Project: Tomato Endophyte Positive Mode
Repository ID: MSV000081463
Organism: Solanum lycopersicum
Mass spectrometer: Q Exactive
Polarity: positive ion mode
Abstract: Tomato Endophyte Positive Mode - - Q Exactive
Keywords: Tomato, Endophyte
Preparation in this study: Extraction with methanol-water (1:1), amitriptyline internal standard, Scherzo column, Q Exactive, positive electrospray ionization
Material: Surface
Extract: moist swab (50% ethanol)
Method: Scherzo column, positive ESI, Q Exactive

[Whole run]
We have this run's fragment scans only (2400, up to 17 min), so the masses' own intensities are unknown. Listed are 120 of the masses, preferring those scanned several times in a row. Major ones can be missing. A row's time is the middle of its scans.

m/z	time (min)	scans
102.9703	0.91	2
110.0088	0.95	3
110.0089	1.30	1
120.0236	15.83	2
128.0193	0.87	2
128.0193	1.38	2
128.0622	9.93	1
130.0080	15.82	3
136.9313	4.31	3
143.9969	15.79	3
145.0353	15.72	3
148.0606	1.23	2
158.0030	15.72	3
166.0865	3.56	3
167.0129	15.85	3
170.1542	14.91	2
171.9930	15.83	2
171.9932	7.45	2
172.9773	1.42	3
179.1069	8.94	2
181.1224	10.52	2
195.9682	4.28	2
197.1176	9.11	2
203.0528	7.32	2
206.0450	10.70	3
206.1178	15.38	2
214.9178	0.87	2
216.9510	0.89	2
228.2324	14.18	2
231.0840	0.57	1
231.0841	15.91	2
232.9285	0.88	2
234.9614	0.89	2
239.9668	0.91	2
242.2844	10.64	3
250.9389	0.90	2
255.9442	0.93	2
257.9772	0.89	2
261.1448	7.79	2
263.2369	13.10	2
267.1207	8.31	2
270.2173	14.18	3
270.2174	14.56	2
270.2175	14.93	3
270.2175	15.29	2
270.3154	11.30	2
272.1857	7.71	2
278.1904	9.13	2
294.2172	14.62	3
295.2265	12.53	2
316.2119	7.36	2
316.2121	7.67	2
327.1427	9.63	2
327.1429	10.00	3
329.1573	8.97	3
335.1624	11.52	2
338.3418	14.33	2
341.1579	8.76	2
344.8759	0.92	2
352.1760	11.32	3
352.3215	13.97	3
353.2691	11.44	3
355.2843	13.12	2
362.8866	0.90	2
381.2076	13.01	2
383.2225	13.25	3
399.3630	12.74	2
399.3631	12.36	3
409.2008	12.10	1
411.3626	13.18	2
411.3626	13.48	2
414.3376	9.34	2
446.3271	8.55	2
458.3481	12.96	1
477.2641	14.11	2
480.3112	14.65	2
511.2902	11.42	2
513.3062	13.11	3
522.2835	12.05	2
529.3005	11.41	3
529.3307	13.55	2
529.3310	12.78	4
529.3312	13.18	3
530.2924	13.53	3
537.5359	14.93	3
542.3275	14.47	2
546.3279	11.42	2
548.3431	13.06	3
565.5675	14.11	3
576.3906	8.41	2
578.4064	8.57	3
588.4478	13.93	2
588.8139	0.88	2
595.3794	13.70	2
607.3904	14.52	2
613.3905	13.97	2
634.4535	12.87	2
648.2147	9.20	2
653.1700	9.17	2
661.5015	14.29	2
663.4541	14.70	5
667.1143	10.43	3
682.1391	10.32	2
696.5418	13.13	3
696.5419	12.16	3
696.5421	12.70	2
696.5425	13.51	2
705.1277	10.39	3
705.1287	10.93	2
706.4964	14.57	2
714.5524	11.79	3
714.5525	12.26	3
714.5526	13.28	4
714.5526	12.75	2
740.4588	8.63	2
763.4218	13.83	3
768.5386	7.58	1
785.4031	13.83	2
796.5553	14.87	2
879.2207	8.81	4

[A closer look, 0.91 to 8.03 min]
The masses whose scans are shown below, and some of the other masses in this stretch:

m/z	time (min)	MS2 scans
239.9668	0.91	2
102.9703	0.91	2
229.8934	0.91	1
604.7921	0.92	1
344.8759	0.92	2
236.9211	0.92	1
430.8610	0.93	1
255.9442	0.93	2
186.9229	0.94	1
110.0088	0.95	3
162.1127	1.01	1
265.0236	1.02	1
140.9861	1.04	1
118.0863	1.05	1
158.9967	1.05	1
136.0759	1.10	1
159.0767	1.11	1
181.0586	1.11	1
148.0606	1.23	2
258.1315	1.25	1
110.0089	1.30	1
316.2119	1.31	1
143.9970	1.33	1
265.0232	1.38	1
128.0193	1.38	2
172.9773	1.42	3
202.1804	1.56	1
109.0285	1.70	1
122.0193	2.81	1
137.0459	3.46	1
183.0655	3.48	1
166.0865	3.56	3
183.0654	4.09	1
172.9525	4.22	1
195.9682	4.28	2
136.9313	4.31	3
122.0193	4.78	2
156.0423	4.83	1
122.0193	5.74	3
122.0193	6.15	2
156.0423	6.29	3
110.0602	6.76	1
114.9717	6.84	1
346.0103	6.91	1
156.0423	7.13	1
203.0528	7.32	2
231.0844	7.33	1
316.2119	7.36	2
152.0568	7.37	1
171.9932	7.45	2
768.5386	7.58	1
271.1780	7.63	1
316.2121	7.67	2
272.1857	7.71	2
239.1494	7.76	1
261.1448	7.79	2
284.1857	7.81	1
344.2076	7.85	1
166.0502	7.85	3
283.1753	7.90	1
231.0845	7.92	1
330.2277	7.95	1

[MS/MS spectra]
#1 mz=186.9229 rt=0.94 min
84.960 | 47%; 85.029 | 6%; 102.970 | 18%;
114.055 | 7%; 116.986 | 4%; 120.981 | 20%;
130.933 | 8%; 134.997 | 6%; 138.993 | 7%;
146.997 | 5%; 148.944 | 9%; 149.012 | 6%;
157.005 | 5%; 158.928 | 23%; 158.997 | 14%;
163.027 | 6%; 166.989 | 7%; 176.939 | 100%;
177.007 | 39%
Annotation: Losses from the precursor: CO to 158.928.

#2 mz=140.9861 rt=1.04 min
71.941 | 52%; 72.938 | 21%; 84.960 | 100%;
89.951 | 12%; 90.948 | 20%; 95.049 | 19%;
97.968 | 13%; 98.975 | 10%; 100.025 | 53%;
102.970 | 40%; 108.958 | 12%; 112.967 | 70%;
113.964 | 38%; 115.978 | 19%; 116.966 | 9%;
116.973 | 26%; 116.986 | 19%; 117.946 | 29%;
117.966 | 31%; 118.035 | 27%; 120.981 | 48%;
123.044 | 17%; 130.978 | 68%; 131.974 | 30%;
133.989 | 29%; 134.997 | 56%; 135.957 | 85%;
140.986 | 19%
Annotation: Likely inorganic or metal-containing ion. (p = 0.80)

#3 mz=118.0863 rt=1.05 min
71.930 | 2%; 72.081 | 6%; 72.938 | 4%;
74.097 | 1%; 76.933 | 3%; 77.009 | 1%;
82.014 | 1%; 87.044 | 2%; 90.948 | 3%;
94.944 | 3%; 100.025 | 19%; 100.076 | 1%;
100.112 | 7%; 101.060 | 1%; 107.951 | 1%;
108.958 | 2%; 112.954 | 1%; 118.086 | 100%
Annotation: Composition C5H12NO2+; not identified further.

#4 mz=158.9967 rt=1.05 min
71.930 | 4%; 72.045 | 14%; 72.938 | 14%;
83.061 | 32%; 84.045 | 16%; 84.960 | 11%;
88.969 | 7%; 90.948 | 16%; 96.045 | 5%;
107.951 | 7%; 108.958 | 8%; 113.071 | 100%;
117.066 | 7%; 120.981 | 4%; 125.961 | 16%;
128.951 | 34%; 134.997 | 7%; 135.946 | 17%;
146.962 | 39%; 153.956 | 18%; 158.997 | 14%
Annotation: Likely inorganic or metal-containing ion. This scan alone may not settle the call. (p = 0.78)

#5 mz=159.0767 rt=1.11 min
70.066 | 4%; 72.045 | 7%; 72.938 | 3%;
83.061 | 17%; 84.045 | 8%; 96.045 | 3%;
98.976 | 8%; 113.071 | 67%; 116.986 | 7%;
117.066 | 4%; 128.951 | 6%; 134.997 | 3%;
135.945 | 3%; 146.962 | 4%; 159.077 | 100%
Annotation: Formula C6H10N2O3, ion [M+H]+. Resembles 5-hydroxyectoine (CC1=NC(C(=O)O)C(O)CN1) but not peak for peak; possibly an isomer. Class: Carboxylic acids and derivatives.
Assigned peaks: 159.077: precursor | 117.066: C4H9N2O2+ | 113.071: C5H9N2O+ | 96.045: C5H6NO+ | 84.045: C4H6NO+ | 83.061: C4H7N2+ | 72.045: C3H6NO+

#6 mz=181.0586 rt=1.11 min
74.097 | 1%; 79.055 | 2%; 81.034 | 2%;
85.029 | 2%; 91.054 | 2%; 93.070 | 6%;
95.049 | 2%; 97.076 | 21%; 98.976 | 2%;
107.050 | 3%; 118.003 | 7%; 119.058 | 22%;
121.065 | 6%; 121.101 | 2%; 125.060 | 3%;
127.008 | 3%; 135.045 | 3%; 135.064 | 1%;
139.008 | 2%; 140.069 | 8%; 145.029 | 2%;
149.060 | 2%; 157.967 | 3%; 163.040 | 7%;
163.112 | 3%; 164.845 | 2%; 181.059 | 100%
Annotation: Elutes with scan 5, and together they fit one molecule, C6H10N2O3, as [M+H]+ there and [M+Na]+ here. So this ion is probably C6H10N2NaO3+.
Assigned peaks: 181.059: precursor | 119.058: C5H8N2Na+ | 97.076: C5H9N2+ | 95.049: C6H7O+ | 85.029: C4H5O2+ | 81.034: C5H5O+ | 79.055: C6H7+

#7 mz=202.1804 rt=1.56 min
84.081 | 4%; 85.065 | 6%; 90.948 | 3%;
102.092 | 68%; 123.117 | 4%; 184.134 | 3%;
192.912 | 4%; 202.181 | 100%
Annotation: C11H23NO2, [M+H]+: 4-Hydroxy-1-(2-hydroxyethyl)-2,2,6,6-tetramethylpiperidine or an isomer (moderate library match). CC1(C)CC(O)CC(C)(C)N1CCO.
Assigned peaks: 202.181: precursor | 123.117: C9H15+ | 102.092: C5H12NO+ | 85.065: C5H9O+ | 84.081: C5H10N+

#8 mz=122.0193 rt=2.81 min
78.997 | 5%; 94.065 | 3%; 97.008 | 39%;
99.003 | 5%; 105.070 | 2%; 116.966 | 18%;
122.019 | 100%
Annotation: Not annotated.

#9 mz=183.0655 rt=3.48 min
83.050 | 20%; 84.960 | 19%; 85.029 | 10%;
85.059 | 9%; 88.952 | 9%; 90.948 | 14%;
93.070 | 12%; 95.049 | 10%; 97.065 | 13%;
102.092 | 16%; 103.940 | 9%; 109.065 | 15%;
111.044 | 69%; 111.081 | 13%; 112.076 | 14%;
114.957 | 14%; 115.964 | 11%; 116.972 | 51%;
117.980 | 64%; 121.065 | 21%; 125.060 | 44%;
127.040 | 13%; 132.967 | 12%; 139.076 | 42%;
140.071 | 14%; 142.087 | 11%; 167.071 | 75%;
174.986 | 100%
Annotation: Composition C9H11O4+; not identified further.

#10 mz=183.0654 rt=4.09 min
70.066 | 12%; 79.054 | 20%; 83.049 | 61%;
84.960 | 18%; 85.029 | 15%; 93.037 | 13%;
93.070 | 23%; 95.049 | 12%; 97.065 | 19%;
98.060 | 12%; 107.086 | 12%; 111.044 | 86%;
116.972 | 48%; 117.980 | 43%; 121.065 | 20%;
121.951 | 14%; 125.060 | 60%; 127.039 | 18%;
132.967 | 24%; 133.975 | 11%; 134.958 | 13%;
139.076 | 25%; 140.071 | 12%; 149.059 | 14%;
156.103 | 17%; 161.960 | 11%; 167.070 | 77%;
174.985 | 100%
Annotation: Losses from the precursor: CO2 to 139.076, C3H2O3 to 97.065. Low-mass fragments fit 107.086 C8H11+, 93.070 C7H9+, 85.029 C4H5O2+, 83.049 C5H7O+, 79.054 C6H7+.

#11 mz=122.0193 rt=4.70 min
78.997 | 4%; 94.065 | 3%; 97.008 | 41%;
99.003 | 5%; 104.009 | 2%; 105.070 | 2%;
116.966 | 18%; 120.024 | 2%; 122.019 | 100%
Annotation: Not annotated.

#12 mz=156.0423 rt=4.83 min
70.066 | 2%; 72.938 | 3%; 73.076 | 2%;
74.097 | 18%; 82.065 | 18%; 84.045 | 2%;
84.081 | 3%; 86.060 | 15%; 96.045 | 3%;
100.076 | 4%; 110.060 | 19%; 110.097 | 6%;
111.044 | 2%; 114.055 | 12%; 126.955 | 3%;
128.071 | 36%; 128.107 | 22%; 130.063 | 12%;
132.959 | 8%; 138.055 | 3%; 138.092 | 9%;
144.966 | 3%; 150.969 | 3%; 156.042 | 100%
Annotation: Low-mass fragments fit 111.044 C6H7O2+, 84.045 C4H6NO+.

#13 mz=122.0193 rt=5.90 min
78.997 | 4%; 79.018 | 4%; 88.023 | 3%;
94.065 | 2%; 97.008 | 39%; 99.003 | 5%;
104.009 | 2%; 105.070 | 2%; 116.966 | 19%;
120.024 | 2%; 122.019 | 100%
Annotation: No annotation.

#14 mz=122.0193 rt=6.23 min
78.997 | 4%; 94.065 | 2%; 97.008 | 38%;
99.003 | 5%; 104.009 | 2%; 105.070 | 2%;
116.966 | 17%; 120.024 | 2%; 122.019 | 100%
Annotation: Unassigned.

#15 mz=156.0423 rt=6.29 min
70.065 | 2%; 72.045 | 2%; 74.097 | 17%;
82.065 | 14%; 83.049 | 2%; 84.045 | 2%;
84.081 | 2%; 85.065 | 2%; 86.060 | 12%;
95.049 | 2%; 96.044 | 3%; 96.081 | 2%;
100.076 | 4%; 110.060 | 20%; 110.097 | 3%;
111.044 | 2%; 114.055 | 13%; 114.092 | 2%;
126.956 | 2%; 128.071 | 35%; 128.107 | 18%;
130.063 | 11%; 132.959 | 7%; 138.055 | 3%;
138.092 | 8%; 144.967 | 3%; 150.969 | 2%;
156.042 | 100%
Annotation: Low-mass fragments fit 84.045 C4H6NO+, 83.049 C5H7O+, 72.045 C3H6NO+.

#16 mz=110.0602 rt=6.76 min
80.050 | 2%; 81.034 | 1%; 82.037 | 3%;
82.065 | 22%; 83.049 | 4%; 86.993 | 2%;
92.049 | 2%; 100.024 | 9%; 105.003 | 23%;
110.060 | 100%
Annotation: Composition C6H8NO+; not identified further.

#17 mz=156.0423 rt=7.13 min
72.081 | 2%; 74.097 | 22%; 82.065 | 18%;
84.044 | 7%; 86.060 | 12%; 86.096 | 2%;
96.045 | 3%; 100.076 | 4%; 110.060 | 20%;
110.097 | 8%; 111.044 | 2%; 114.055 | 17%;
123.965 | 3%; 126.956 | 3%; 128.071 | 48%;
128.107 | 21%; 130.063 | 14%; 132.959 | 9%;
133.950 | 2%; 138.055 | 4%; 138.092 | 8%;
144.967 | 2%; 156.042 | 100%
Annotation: Low-mass fragments fit 84.044 C4H6NO+.

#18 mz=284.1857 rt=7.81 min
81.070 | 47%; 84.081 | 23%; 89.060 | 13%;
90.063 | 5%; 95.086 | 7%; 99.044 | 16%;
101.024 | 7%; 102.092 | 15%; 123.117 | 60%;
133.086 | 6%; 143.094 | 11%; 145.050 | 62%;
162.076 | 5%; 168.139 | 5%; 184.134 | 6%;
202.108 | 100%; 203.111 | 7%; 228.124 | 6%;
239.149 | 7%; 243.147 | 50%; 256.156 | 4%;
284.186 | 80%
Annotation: Ion formula probably C15H26NO4+. (p = 0.68).
Assigned peaks: 284.186: precursor | 256.156: C13H22NO4+ | 228.124: C11H18NO4+ | 202.108: C9H16NO4+ | 184.134: C10H18NO2+ | 168.139: C10H18NO+ | 162.076: C6H12NO4+ | 145.050: C6H9O4+ | 123.117: C9H15+ | 102.092: C5H12NO+ | 101.024: C4H5O3+ | 99.044: C5H7O2+ | 95.086: C7H11+ | 84.081: C5H10N+ | 81.070: C6H9+

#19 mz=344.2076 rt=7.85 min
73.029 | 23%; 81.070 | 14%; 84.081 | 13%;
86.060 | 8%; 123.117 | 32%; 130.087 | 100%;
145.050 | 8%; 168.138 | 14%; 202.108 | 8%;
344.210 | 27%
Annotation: Composition C17H30NO6+; not identified further. (p = 0.97).
Assigned peaks: 344.210: precursor | 202.108: C9H16NO4+ | 168.138: C10H18NO+ | 145.050: C6H9O4+ | 130.087: C6H12NO2+ | 123.117: C9H15+ | 86.060: C4H8NO+ | 84.081: C5H10N+ | 81.070: C6H9+ | 73.029: C3H5O2+

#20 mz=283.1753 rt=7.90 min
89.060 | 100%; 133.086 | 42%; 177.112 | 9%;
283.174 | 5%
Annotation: [M+H]+ of C12H26O7, probably Hexaethylene glycol, OCCOCCOCCOCCOCCOCCO. (p = 0.82). Class: Organooxygen compounds.
Candidates for C12H26O7 [M+H]+, with the chance of each: Hexaethylene glycol, OCCOCCOCCOCCOCCOCCO: 0.82 | something else: 0.18
Assigned peaks: 283.174: precursor | 177.112: C8H17O4+ from *CCOCCOCCOCCO | 133.086: C6H13O3+ from *CCOCCOCCO | 89.060: C4H9O2+ from *CCOCCO

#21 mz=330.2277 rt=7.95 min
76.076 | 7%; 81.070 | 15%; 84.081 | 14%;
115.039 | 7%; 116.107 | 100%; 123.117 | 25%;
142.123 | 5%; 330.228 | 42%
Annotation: Ion C17H32NO5+, likely [M+H]+ of C17H31NO5; structure open. (p = 0.97). Class: Fatty Acyls.
Candidates for C17H31NO5 [M+H]+, with the chance of each: COCCN1C(C)(C)CC(OC(=O)CCCC(=O)O)CC1(C)C (in silico): 0.09 | COCCN1C(C)(C)CC(OC(=O)CCC(=O)OC)CC1(C)C (in silico): 0.06 | something else: 0.85
Assigned peaks: 330.228: precursor | 142.123: C8H16NO+ | 123.117: C9H15+ | 116.107: C6H14NO+ | 115.039: C5H7O3+ | 84.081: C5H10N+ | 81.070: C6H9+ | 76.076: C3H10NO+

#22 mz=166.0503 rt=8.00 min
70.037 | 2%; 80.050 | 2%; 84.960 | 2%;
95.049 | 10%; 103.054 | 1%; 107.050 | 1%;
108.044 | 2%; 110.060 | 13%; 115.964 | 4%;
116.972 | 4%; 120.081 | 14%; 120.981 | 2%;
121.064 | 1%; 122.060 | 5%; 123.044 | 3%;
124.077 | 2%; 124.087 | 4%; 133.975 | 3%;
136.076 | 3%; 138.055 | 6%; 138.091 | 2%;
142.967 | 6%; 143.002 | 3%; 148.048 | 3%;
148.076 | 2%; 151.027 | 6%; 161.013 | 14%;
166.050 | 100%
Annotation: Composition C8H8NO3+; not identified further.

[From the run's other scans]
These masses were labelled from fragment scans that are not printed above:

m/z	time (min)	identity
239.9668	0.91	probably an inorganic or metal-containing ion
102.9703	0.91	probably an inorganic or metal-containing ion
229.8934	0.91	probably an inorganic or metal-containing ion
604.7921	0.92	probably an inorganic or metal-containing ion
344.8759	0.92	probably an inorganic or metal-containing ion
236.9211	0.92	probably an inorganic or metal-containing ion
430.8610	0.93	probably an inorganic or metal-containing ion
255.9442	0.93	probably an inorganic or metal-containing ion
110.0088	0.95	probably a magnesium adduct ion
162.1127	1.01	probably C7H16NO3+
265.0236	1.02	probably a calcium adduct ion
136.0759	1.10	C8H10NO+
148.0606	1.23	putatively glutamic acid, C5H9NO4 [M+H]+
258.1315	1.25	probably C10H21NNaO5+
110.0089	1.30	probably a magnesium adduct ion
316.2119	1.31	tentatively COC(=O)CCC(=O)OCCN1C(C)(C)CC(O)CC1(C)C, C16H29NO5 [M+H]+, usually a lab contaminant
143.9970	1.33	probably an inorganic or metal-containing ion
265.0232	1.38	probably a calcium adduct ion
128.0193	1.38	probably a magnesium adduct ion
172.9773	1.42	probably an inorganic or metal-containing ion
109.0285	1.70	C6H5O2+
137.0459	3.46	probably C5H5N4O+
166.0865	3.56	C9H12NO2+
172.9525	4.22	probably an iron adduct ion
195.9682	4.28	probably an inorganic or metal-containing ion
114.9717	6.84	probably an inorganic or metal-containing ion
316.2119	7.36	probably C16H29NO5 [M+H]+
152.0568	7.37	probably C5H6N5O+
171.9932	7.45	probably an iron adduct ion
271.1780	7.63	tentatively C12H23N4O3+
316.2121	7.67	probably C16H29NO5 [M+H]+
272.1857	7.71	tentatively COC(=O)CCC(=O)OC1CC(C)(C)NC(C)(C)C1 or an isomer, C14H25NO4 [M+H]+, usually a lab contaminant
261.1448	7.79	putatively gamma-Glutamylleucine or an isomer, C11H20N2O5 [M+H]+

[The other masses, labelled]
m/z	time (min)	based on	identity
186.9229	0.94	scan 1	no label
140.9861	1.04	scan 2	probably an inorganic or metal-containing ion
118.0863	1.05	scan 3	probably C5H12NO2+
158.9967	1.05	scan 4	probably an inorganic or metal-containing ion
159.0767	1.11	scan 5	tentatively 5-hydroxyectoine or an isomer, C6H10N2O3 [M+H]+
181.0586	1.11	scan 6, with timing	probably [M+Na]+ of the molecule that gives 159.0767 (tentatively 5-hydroxyectoine or an isomer)
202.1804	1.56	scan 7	tentatively 4-Hydroxy-1-(2-hydroxyethyl)-2,2,6,6-tetramethylpiperidine or an isomer, C11H23NO2 [M+H]+, usually a lab contaminant
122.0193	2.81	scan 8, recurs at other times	no label (perhaps background, or a peak's tail)
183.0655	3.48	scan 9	probably C9H11O4+
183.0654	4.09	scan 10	no label
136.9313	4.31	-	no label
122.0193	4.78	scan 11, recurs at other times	no label (perhaps background, or a peak's tail)
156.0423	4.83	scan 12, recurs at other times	no label (perhaps background, or a peak's tail)
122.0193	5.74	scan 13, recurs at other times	no label (perhaps background, or a peak's tail)
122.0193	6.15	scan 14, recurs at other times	no label (perhaps background, or a peak's tail)
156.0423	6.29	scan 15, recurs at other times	no label (perhaps background, or a peak's tail)
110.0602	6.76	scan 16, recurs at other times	probably C6H8NO+ (perhaps background, or a peak's tail)
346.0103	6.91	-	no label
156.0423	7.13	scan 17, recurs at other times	no label (perhaps background, or a peak's tail)
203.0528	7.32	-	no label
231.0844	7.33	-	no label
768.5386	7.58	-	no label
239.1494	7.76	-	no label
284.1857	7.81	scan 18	tentatively C15H26NO4+
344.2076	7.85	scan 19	C17H30NO6+
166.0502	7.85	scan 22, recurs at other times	probably C8H8NO3+ (perhaps background, or a peak's tail)
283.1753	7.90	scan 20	likely Hexaethylene glycol, C12H26O7 [M+H]+, usually a lab contaminant
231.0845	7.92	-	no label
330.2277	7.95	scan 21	probably C17H31NO5 [M+H]+

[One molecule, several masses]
- At 1.11 min, 2 masses probably come from one molecule, tentatively 5-hydroxyectoine or an isomer (C6H10N2O3): 159.0767 [M+H]+ and 181.0586 [M+Na]+.